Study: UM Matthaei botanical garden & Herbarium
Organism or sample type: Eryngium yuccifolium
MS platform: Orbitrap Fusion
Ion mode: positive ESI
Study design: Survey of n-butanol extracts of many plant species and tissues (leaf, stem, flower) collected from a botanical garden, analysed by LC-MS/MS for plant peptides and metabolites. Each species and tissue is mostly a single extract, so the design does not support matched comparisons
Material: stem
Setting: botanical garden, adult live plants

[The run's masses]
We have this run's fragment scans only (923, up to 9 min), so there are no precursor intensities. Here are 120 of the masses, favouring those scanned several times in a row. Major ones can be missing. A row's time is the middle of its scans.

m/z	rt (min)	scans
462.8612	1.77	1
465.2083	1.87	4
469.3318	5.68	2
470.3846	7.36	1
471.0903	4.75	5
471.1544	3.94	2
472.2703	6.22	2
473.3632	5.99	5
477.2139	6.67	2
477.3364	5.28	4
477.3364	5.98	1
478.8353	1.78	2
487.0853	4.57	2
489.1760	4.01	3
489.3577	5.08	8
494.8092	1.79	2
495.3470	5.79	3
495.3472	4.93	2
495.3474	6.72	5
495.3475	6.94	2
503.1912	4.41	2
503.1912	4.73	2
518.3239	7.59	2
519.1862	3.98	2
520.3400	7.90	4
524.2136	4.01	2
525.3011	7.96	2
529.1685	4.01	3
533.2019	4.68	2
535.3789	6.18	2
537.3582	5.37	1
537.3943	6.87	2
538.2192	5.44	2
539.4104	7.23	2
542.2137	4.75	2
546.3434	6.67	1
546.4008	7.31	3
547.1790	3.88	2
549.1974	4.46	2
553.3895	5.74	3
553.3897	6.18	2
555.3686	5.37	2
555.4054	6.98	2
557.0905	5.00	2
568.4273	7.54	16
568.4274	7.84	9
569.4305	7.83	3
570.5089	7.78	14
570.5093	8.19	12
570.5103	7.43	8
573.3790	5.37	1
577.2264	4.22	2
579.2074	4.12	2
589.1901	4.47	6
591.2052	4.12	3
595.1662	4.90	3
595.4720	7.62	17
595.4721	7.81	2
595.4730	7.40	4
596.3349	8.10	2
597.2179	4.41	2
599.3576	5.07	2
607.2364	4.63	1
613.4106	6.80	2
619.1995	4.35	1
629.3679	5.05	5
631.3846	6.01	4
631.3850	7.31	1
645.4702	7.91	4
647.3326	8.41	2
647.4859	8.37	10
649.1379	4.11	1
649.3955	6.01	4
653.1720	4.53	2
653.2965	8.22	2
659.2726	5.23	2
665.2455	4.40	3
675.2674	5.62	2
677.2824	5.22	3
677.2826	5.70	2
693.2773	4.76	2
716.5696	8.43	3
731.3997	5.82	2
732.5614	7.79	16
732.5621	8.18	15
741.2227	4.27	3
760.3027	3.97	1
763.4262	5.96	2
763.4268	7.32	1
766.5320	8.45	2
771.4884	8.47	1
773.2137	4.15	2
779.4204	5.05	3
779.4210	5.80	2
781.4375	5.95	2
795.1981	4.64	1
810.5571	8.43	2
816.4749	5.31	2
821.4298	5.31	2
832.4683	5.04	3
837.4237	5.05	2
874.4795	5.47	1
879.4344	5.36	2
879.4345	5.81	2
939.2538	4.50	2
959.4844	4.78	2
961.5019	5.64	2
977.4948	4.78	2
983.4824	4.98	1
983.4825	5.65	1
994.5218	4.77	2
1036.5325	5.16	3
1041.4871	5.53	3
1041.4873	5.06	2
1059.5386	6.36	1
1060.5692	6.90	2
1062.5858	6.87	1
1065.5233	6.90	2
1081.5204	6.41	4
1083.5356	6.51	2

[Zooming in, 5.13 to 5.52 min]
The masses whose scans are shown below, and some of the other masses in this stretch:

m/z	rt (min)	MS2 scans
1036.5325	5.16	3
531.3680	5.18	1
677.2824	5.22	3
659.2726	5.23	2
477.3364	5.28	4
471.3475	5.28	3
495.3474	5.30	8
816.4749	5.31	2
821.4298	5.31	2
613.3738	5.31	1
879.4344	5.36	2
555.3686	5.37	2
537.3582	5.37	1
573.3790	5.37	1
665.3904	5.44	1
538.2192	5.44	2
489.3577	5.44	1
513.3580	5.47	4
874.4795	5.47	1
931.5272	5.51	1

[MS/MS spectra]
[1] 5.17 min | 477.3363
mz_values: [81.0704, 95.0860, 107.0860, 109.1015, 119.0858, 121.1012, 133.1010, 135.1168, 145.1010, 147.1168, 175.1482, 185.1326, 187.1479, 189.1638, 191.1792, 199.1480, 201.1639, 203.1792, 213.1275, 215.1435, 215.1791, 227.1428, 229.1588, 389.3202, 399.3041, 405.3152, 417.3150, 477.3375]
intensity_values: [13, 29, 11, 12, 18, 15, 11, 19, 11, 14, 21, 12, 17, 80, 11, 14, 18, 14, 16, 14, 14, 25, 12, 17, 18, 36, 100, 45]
Tentative composition C32H45O3+. Estimated probability 0.84.
Peak assignments: 81.0704 C6H9+; 95.0860 C7H11+; 107.0860 C8H11+; 109.1015 C8H13+; 119.0858 C9H11+; 133.1010 C10H13+; 145.1010 C11H13+; 147.1168 C11H15+; 175.1482 C13H19+; 185.1326 C14H17+; 187.1479 C14H19+; 189.1638 C14H21+; 191.1792 C14H23+; 199.1480 C15H19+; 201.1639 C15H21+; 203.1792 C15H23+; 213.1275 C15H17O+; 215.1435 C15H19O+; 215.1791 C16H23+; 227.1428 C16H19O+; 229.1588 C16H21O+; 389.3202 C29H41+; 399.3041 C30H39+; 405.3152 C29H41O+; 417.3150 C30H41O+; 477.3375 C32H45O3+ precursor

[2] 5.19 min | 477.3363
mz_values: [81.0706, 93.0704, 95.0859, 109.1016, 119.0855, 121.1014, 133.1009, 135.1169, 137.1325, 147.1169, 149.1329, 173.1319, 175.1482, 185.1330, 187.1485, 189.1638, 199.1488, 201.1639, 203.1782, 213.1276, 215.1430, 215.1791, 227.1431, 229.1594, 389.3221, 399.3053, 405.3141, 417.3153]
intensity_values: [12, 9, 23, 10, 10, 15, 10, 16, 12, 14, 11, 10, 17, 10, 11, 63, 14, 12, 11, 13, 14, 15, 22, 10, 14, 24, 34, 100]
Tentative composition C32H45O3+. Estimated probability 0.84.
Peak assignments: 81.0706 C6H9+; 93.0704 C7H9+; 95.0859 C7H11+; 109.1016 C8H13+; 119.0855 C9H11+; 133.1009 C10H13+; 137.1325 C10H17+; 147.1169 C11H15+; 149.1329 C11H17+; 173.1319 C13H17+; 175.1482 C13H19+; 185.1330 C14H17+; 187.1485 C14H19+; 189.1638 C14H21+; 199.1488 C15H19+; 201.1639 C15H21+; 213.1276 C15H17O+; 215.1430 C15H19O+; 215.1791 C16H23+; 227.1431 C16H19O+; 229.1594 C16H21O+; 389.3221 C29H41+; 399.3053 C30H39+; 405.3141 C29H41O+; 417.3153 C30H41O+

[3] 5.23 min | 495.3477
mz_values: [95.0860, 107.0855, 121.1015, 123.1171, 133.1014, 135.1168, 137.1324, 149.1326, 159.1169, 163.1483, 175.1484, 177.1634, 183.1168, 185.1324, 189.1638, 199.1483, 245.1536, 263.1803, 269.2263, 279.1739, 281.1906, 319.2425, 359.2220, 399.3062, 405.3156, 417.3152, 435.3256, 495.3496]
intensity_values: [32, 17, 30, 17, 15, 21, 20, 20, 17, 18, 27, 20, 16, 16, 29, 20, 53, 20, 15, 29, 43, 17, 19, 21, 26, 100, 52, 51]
The ion is C32H47O4+. Estimated probability 1.00.
Peak assignments: 95.0860 C7H11+; 107.0855 C8H11+; 123.1171 C9H15+; 133.1014 C10H13+; 137.1324 C10H17+; 149.1326 C11H17+; 159.1169 C12H15+; 163.1483 C12H19+; 175.1484 C13H19+; 177.1634 C13H21+; 183.1168 C14H15+; 185.1324 C14H17+; 189.1638 C14H21+; 199.1483 C15H19+; 245.1536 C16H21O2+; 263.1803 C20H23+; 269.2263 C20H29+; 279.1739 C20H23O+; 281.1906 C20H25O+; 319.2425 C24H31+; 359.2220 C22H31O4+; 399.3062 C30H39+; 405.3156 C29H41O+; 417.3152 C30H41O+; 435.3256 C30H43O2+; 495.3496 C32H47O4+ precursor

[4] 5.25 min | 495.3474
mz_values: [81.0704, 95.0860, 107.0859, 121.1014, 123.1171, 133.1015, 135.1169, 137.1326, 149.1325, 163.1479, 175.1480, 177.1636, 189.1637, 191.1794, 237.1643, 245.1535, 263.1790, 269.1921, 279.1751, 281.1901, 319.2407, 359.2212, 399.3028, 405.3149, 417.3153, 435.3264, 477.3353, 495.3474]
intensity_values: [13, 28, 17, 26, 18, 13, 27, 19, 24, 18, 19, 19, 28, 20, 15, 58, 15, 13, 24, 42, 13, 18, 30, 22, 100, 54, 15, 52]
The ion is C32H47O4+. Estimated probability 1.00.
Peak assignments: 81.0704 C6H9+; 95.0860 C7H11+; 107.0859 C8H11+; 123.1171 C9H15+; 133.1015 C10H13+; 137.1326 C10H17+; 149.1325 C11H17+; 163.1479 C12H19+; 175.1480 C13H19+; 177.1636 C13H21+; 189.1637 C14H21+; 191.1794 C14H23+; 237.1643 C18H21+; 245.1535 C16H21O2+; 263.1790 C20H23+; 279.1751 C20H23O+; 281.1901 C20H25O+; 319.2407 C24H31+; 359.2212 C22H31O4+; 405.3149 C29H41O+; 417.3153 C30H41O+; 435.3264 C30H43O2+; 477.3353 C32H45O3+; 495.3474 C32H47O4+ precursor

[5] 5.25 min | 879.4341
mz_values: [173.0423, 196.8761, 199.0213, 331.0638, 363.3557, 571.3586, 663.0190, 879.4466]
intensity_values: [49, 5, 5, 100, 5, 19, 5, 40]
Likely formula C43H68O17 ([M+Na]+, ion C43H68NaO17+). Estimated probability 0.94.
Peak assignments: 173.0423 C5H10NaO5+; 199.0213 C6H8NaO6+; 331.0638 C11H16NaO10+; 571.3586 C32H52NaO7+

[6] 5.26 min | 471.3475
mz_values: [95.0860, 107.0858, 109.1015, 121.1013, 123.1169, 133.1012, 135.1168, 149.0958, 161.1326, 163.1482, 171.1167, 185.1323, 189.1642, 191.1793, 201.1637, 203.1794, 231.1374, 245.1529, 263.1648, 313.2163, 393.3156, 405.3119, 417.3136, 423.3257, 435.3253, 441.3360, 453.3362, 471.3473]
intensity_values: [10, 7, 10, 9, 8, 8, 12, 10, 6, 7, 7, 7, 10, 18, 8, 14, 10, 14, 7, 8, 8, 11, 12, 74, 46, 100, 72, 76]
The ion is C30H47O4+. Estimated probability 1.00.
Peak assignments: 95.0860 C7H11+; 107.0858 C8H11+; 109.1015 C8H13+; 123.1169 C9H15+; 133.1012 C10H13+; 149.0958 C10H13O+; 161.1326 C12H17+; 163.1482 C12H19+; 171.1167 C13H15+; 185.1323 C14H17+; 189.1642 C14H21+; 191.1793 C14H23+; 201.1637 C15H21+; 203.1794 C15H23+; 231.1374 C15H19O2+; 245.1529 C16H21O2+; 263.1648 C16H23O3+; 313.2163 C21H29O2+; 393.3156 C28H41O+; 417.3136 C30H41O+; 423.3257 C29H43O2+; 435.3253 C30H43O2+; 441.3360 C29H45O3+; 453.3362 C30H45O3+; 471.3473 C30H47O4+ precursor

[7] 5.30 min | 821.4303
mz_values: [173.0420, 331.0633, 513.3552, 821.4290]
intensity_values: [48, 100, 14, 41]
Tentative composition C41H66NaO15+. Estimated probability 0.84.
Peak assignments: 173.0420 C5H10NaO5+; 331.0633 C11H16NaO10+; 513.3552 C30H50NaO5+; 821.4290 C41H66NaO15+ precursor

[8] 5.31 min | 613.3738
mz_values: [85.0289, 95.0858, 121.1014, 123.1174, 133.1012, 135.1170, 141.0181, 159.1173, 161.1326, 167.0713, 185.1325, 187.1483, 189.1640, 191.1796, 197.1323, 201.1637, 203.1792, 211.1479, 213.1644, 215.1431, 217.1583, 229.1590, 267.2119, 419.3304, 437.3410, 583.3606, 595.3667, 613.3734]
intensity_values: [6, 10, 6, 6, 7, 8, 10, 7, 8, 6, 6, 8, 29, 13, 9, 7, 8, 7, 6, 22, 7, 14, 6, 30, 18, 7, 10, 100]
The ion is C36H53O8+. Estimated probability 0.93.
Peak assignments: 85.0289 C4H5O2+; 95.0858 C7H11+; 123.1174 C9H15+; 133.1012 C10H13+; 141.0181 C6H5O4+; 159.1173 C12H15+; 161.1326 C12H17+; 167.0713 C9H11O3+; 185.1325 C14H17+; 187.1483 C14H19+; 189.1640 C14H21+; 191.1796 C14H23+; 197.1323 C15H17+; 201.1637 C15H21+; 203.1792 C15H23+; 211.1479 C16H19+; 213.1644 C16H21+; 215.1431 C15H19O+; 217.1583 C15H21O+; 229.1590 C16H21O+; 267.2119 C20H27+; 419.3304 C30H43O+; 437.3410 C30H45O2+; 583.3606 C35H51O7+; 613.3734 C36H53O8+ precursor

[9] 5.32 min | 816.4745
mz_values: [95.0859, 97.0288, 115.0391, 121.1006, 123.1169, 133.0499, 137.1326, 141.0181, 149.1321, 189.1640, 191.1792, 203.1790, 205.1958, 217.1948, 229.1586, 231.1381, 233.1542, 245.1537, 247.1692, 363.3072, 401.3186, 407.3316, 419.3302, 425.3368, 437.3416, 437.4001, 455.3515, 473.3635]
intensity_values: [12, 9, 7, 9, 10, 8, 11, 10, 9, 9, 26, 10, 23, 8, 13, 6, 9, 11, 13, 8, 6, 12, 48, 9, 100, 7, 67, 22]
Likely formula C41H66O15 ([M+NH4]+, ion C41H70NO15+). Estimated probability 0.98.
Peak assignments: 95.0859 C7H11+; 97.0288 C5H5O2+; 115.0391 C5H7O3+; 123.1169 C9H15+; 133.0499 C5H9O4+; 137.1326 C10H17+; 141.0181 C6H5O4+; 149.1321 C11H17+; 189.1640 C14H21+; 191.1792 C14H23+; 203.1790 C15H23+; 205.1958 C15H25+; 217.1948 C16H25+; 229.1586 C16H21O+; 231.1381 C15H19O2+; 233.1542 C15H21O2+; 245.1537 C16H21O2+; 247.1692 C16H23O2+; 401.3186 C30H41+; 407.3316 C29H43O+; 419.3302 C30H43O+; 437.3416 C30H45O2+; 437.4001 C28H53O3+; 455.3515 C30H47O3+; 473.3635 C30H49O4+

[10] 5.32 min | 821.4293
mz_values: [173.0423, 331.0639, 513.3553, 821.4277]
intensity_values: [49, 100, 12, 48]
Elutes with scan 9, and the two masses fit one molecule, C41H66O15, as [M+NH4]+ there and [M+Na]+ here. The ion is then C41H66NaO15+.
Peak assignments: 173.0423 C5H10NaO5+; 331.0639 C11H16NaO10+; 821.4277 C41H66NaO15+ precursor

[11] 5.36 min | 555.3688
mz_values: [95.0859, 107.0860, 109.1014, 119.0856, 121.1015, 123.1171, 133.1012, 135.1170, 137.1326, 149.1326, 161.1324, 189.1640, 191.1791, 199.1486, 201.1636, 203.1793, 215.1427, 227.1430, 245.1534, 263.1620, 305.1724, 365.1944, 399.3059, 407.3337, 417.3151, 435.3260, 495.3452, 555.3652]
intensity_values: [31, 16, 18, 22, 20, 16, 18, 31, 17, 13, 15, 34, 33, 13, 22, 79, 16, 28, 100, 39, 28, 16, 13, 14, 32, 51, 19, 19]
Likely formula C34H50O6 ([M+H]+, ion C34H51O6+). Estimated probability 0.83.
Chance of each structure for C34H50O6 [M+H]+: 10% CC(=O)OCC12CCC3(C)C(CCC4C5(C)CCC(OC(C)=O)C(C)(C)C5CCC43C)C1=C(C(C)C)C(=O)C2=O; 90% something else
Peak assignments: 95.0859 C7H11+; 107.0860 C8H11+; 109.1014 C8H13+; 119.0856 C9H11+; 123.1171 C9H15+; 133.1012 C10H13+; 137.1326 C10H17+; 149.1326 C11H17+; 161.1324 C12H17+; 189.1640 C14H21+; 191.1791 C14H23+; 199.1486 C15H19+; 201.1636 C15H21+; 203.1793 C15H23+; 215.1427 C15H19O+; 227.1430 C16H19O+; 245.1534 C16H21O2+; 365.1944 C20H29O6+; 417.3151 C30H41O+; 435.3260 C30H43O2+; 495.3452 C32H47O4+; 555.3652 C34H51O6+ precursor

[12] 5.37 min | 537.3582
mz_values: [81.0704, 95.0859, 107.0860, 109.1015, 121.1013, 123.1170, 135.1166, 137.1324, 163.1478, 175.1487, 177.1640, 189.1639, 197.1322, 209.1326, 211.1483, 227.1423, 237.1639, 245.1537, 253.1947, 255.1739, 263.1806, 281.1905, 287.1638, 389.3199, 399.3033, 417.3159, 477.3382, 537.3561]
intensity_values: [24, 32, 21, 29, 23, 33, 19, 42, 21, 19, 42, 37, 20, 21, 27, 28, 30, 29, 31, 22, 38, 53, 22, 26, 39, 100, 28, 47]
The ion is C34H49O5+. Another ion of the same compound would help confirm this. Estimated probability 0.93.
Peak assignments: 81.0704 C6H9+; 95.0859 C7H11+; 107.0860 C8H11+; 109.1015 C8H13+; 123.1170 C9H15+; 137.1324 C10H17+; 163.1478 C12H19+; 175.1487 C13H19+; 177.1640 C13H21+; 189.1639 C14H21+; 197.1322 C15H17+; 209.1326 C16H17+; 211.1483 C16H19+; 227.1423 C16H19O+; 237.1639 C18H21+; 245.1537 C16H21O2+; 253.1947 C19H25+; 255.1739 C18H23O+; 263.1806 C20H23+; 281.1905 C20H25O+; 287.1638 C18H23O3+; 389.3199 C29H41+; 399.3033 C30H39+; 417.3159 C30H41O+; 477.3382 C32H45O3+; 537.3561 C34H49O5+ precursor

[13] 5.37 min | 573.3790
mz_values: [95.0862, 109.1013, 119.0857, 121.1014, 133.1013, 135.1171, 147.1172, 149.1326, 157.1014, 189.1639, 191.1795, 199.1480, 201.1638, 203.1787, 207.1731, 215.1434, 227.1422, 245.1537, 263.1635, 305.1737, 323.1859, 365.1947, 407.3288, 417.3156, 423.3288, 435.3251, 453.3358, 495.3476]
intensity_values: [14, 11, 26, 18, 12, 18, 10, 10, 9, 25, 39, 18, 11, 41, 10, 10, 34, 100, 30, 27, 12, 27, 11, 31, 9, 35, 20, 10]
The ion is C34H53O7+. Estimated probability 1.00. Class: Prenol lipids.
Peak assignments: 95.0862 C7H11+; 109.1013 C8H13+; 119.0857 C9H11+; 133.1013 C10H13+; 147.1172 C11H15+; 149.1326 C11H17+; 157.1014 C12H13+; 189.1639 C14H21+; 191.1795 C14H23+; 199.1480 C15H19+; 201.1638 C15H21+; 203.1787 C15H23+; 215.1434 C15H19O+; 227.1422 C16H19O+; 245.1537 C16H21O2+; 263.1635 C16H23O3+; 305.1737 C18H25O4+; 323.1859 C18H27O5+; 365.1947 C20H29O6+; 435.3251 C30H43O2+; 453.3358 C30H45O3+; 495.3476 C32H47O4+

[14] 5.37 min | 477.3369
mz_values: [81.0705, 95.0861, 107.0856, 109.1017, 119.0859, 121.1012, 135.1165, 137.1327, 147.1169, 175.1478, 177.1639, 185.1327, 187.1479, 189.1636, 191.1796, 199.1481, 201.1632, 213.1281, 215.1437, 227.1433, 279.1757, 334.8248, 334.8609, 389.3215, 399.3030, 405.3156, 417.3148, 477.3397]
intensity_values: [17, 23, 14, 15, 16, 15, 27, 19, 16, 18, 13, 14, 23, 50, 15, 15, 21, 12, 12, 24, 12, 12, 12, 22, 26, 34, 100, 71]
Tentative composition C32H45O3+. Estimated probability 0.84.
Peak assignments: 81.0705 C6H9+; 95.0861 C7H11+; 107.0856 C8H11+; 109.1017 C8H13+; 119.0859 C9H11+; 137.1327 C10H17+; 147.1169 C11H15+; 175.1478 C13H19+; 177.1639 C13H21+; 185.1327 C14H17+; 187.1479 C14H19+; 189.1636 C14H21+; 191.1796 C14H23+; 199.1481 C15H19+; 201.1632 C15H21+; 213.1281 C15H17O+; 215.1437 C15H19O+; 227.1433 C16H19O+; 279.1757 C20H23O+; 389.3215 C29H41+; 399.3030 C30H39+; 405.3156 C29H41O+; 417.3148 C30H41O+; 477.3397 C32H45O3+ precursor

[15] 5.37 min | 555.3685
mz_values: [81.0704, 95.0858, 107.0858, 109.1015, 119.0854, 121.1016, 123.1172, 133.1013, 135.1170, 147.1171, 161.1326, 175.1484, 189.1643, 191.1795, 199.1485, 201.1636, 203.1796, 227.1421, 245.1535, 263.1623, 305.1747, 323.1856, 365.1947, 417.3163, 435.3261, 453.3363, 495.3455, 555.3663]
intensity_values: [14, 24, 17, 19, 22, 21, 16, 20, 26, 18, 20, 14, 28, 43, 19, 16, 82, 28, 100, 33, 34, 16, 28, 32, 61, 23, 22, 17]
Likely formula C34H50O6 ([M+H]+, ion C34H51O6+). Estimated probability 0.83.
Chance of each structure for C34H50O6 [M+H]+: 10% CC(=O)OCC12CCC3(C)C(CCC4C5(C)CCC(OC(C)=O)C(C)(C)C5CCC43C)C1=C(C(C)C)C(=O)C2=O; 90% something else
Peak assignments: 81.0704 C6H9+; 95.0858 C7H11+; 107.0858 C8H11+; 109.1015 C8H13+; 119.0854 C9H11+; 123.1172 C9H15+; 133.1013 C10H13+; 147.1171 C11H15+; 161.1326 C12H17+; 175.1484 C13H19+; 189.1643 C14H21+; 191.1795 C14H23+; 199.1485 C15H19+; 201.1636 C15H21+; 203.1796 C15H23+; 227.1421 C16H19O+; 245.1535 C16H21O2+; 305.1747 C18H25O4+; 323.1856 C18H27O5+; 365.1947 C20H29O6+; 417.3163 C30H41O+; 435.3261 C30H43O2+; 453.3363 C30H45O3+; 495.3455 C32H47O4+; 555.3663 C34H51O6+ precursor

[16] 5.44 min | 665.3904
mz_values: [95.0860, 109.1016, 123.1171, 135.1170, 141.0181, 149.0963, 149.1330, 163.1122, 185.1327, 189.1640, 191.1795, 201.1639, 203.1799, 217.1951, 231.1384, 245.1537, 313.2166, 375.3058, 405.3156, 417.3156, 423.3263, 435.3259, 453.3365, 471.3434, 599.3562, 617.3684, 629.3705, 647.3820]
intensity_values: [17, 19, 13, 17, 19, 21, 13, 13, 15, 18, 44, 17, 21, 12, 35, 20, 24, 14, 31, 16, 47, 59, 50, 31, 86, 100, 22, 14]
Likely formula C36H56O11 ([M+H]+, ion C36H57O11+). Estimated probability 0.83.
Peak assignments: 95.0860 C7H11+; 109.1016 C8H13+; 123.1171 C9H15+; 141.0181 C6H5O4+; 149.0963 C10H13O+; 149.1330 C11H17+; 163.1122 C11H15O+; 185.1327 C14H17+; 189.1640 C14H21+; 191.1795 C14H23+; 201.1639 C15H21+; 203.1799 C15H23+; 217.1951 C16H25+; 231.1384 C15H19O2+; 245.1537 C16H21O2+; 313.2166 C21H29O2+; 375.3058 C28H39+; 405.3156 C29H41O+; 423.3263 C29H43O2+; 435.3259 C30H43O2+; 453.3365 C30H45O3+; 599.3562 C35H51O8+; 617.3684 C35H53O9+; 629.3705 C36H53O9+; 647.3820 C36H55O10+

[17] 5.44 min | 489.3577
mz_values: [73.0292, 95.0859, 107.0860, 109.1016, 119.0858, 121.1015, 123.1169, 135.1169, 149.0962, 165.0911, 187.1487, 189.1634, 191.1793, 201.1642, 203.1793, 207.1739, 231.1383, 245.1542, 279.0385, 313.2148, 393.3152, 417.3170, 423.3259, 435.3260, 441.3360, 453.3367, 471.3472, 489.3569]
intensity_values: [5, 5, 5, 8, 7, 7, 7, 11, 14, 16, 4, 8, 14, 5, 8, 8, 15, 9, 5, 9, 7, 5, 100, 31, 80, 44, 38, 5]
The ion is C30H49O5+. Estimated probability 1.00. Class: Prenol lipids.
Peak assignments: 73.0292 C3H5O2+; 95.0859 C7H11+; 107.0860 C8H11+; 109.1016 C8H13+; 119.0858 C9H11+; 123.1169 C9H15+; 149.0962 C10H13O+; 165.0911 C10H13O2+; 187.1487 C14H19+; 189.1634 C14H21+; 191.1793 C14H23+; 201.1642 C15H21+; 203.1793 C15H23+; 207.1739 C14H23O+; 231.1383 C15H19O2+; 245.1542 C16H21O2+; 393.3152 C28H41O+; 417.3170 C30H41O+; 423.3259 C29H43O2+; 435.3260 C30H43O2+; 441.3360 C29H45O3+; 453.3367 C30H45O3+; 471.3472 C30H47O4+; 489.3569 C30H49O5+ precursor

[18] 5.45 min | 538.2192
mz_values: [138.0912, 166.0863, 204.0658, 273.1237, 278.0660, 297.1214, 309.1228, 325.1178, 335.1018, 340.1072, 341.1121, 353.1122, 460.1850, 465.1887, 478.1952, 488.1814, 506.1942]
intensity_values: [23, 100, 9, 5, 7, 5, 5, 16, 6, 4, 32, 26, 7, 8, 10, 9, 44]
Likely formula C28H31N3O8 ([M+H]+, ion C28H32N3O8+). Estimated probability 0.81.
Peak assignments: 138.0912 C8H12NO+; 166.0863 C9H12NO2+; 204.0658 C11H10NO3+; 273.1237 C15H17N2O3+; 278.0660 C13H12NO6+; 309.1228 C18H17N2O3+; 325.1178 C18H17N2O4+; 335.1018 C19H15N2O4+; 341.1121 C18H17N2O5+; 353.1122 C19H17N2O5+; 478.1952 C26H28N3O6+; 488.1814 C27H26N3O6+; 506.1942 C27H28N3O7+

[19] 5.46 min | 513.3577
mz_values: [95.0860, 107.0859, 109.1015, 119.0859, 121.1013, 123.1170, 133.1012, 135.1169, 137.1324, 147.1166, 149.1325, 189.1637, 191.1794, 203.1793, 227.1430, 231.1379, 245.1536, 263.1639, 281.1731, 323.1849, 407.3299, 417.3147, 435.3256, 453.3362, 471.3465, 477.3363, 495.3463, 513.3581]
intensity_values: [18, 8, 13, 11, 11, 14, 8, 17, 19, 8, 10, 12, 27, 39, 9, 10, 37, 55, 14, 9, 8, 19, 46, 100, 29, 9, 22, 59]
The ion is C32H49O5+. Estimated probability 1.00.
Peak assignments: 95.0860 C7H11+; 107.0859 C8H11+; 109.1015 C8H13+; 119.0859 C9H11+; 123.1170 C9H15+; 133.1012 C10H13+; 137.1324 C10H17+; 147.1166 C11H15+; 149.1325 C11H17+; 189.1637 C14H21+; 191.1794 C14H23+; 203.1793 C15H23+; 227.1430 C16H19O+; 231.1379 C15H19O2+; 245.1536 C16H21O2+; 263.1639 C16H23O3+; 323.1849 C18H27O5+; 407.3299 C29H43O+; 417.3147 C30H41O+; 435.3256 C30H43O2+; 453.3362 C30H45O3+; 471.3465 C30H47O4+; 477.3363 C32H45O3+; 495.3463 C32H47O4+; 513.3581 C32H49O5+ precursor

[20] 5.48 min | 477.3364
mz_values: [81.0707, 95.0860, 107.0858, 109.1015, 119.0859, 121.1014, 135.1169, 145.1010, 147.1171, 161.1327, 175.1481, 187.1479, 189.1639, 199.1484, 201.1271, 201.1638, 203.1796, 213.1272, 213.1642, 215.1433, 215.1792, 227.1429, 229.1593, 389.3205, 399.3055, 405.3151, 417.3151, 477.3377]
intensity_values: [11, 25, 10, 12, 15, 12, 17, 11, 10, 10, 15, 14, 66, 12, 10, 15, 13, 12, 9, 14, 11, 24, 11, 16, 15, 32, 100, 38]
Tentative composition C32H45O3+. Estimated probability 0.84.
Peak assignments: 81.0707 C6H9+; 95.0860 C7H11+; 107.0858 C8H11+; 109.1015 C8H13+; 119.0859 C9H11+; 145.1010 C11H13+; 147.1171 C11H15+; 161.1327 C12H17+; 175.1481 C13H19+; 187.1479 C14H19+; 189.1639 C14H21+; 199.1484 C15H19+; 201.1271 C14H17O+; 201.1638 C15H21+; 203.1796 C15H23+; 213.1272 C15H17O+; 213.1642 C16H21+; 215.1433 C15H19O+; 215.1792 C16H23+; 227.1429 C16H19O+; 229.1593 C16H21O+; 389.3205 C29H41+; 399.3055 C30H39+; 405.3151 C29H41O+; 417.3151 C30H41O+; 477.3377 C32H45O3+ precursor

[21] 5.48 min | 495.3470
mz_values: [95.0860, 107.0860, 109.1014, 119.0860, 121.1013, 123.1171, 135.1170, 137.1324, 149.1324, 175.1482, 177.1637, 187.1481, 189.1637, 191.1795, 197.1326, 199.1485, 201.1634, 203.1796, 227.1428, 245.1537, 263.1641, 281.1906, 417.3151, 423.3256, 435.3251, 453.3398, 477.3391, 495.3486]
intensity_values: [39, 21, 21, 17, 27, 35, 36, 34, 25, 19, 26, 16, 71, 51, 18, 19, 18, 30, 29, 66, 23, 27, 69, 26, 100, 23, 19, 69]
The ion is C32H47O4+. Estimated probability 1.00. Class: Prenol lipids.
Peak assignments: 95.0860 C7H11+; 107.0860 C8H11+; 109.1014 C8H13+; 119.0860 C9H11+; 123.1171 C9H15+; 137.1324 C10H17+; 149.1324 C11H17+; 175.1482 C13H19+; 177.1637 C13H21+; 187.1481 C14H19+; 189.1637 C14H21+; 191.1795 C14H23+; 197.1326 C15H17+; 199.1485 C15H19+; 201.1634 C15H21+; 203.1796 C15H23+; 227.1428 C16H19O+; 245.1537 C16H21O2+; 263.1641 C16H23O3+; 281.1906 C20H25O+; 417.3151 C30H41O+; 423.3256 C29H43O2+; 435.3251 C30H43O2+; 477.3391 C32H45O3+; 495.3486 C32H47O4+ precursor

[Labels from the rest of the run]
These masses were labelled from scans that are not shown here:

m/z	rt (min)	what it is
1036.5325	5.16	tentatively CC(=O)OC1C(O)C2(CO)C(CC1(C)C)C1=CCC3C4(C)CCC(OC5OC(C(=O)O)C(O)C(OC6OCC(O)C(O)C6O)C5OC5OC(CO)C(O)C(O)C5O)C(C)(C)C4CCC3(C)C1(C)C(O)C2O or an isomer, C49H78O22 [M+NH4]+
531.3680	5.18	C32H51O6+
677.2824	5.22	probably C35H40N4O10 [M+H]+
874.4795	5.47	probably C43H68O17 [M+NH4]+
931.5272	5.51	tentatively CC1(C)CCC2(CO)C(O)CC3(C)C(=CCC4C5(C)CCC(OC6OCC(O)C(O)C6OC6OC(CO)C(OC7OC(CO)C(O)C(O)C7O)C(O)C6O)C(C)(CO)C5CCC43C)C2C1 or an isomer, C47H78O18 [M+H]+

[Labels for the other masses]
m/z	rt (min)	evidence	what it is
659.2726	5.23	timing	probably [M+H-H2O]+ of the molecule that gives 677.2824 (C35H40N4O10)
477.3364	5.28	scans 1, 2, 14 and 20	tentatively C32H45O3+
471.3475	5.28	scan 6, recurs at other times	C30H47O4+ (perhaps background, or a peak's tail)
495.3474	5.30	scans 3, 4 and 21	C32H47O4+
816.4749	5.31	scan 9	probably C41H66O15 [M+NH4]+
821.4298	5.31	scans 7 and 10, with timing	probably [M+Na]+ of the molecule that gives 816.4749 (C41H66O15)
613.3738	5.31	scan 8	C36H53O8+
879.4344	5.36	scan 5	probably C43H68O17 [M+Na]+
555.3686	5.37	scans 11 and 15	probably C34H50O6 [M+H]+
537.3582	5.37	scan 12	probably C34H49O5+
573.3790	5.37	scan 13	C34H53O7+
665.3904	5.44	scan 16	probably C36H56O11 [M+H]+
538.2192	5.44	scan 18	probably C28H31N3O8 [M+H]+
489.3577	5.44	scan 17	C30H49O5+
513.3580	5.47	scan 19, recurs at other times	C32H49O5+ (perhaps background, or a peak's tail)

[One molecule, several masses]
- At 5.22 min, 2 masses probably come from one molecule, C35H40N4O10: 677.2824 [M+H]+ and 659.2726 [M+H-H2O]+.
- At 5.31 min, 2 masses probably come from one molecule, C41H66O15: 816.4749 [M+NH4]+ and 821.4298 [M+Na]+.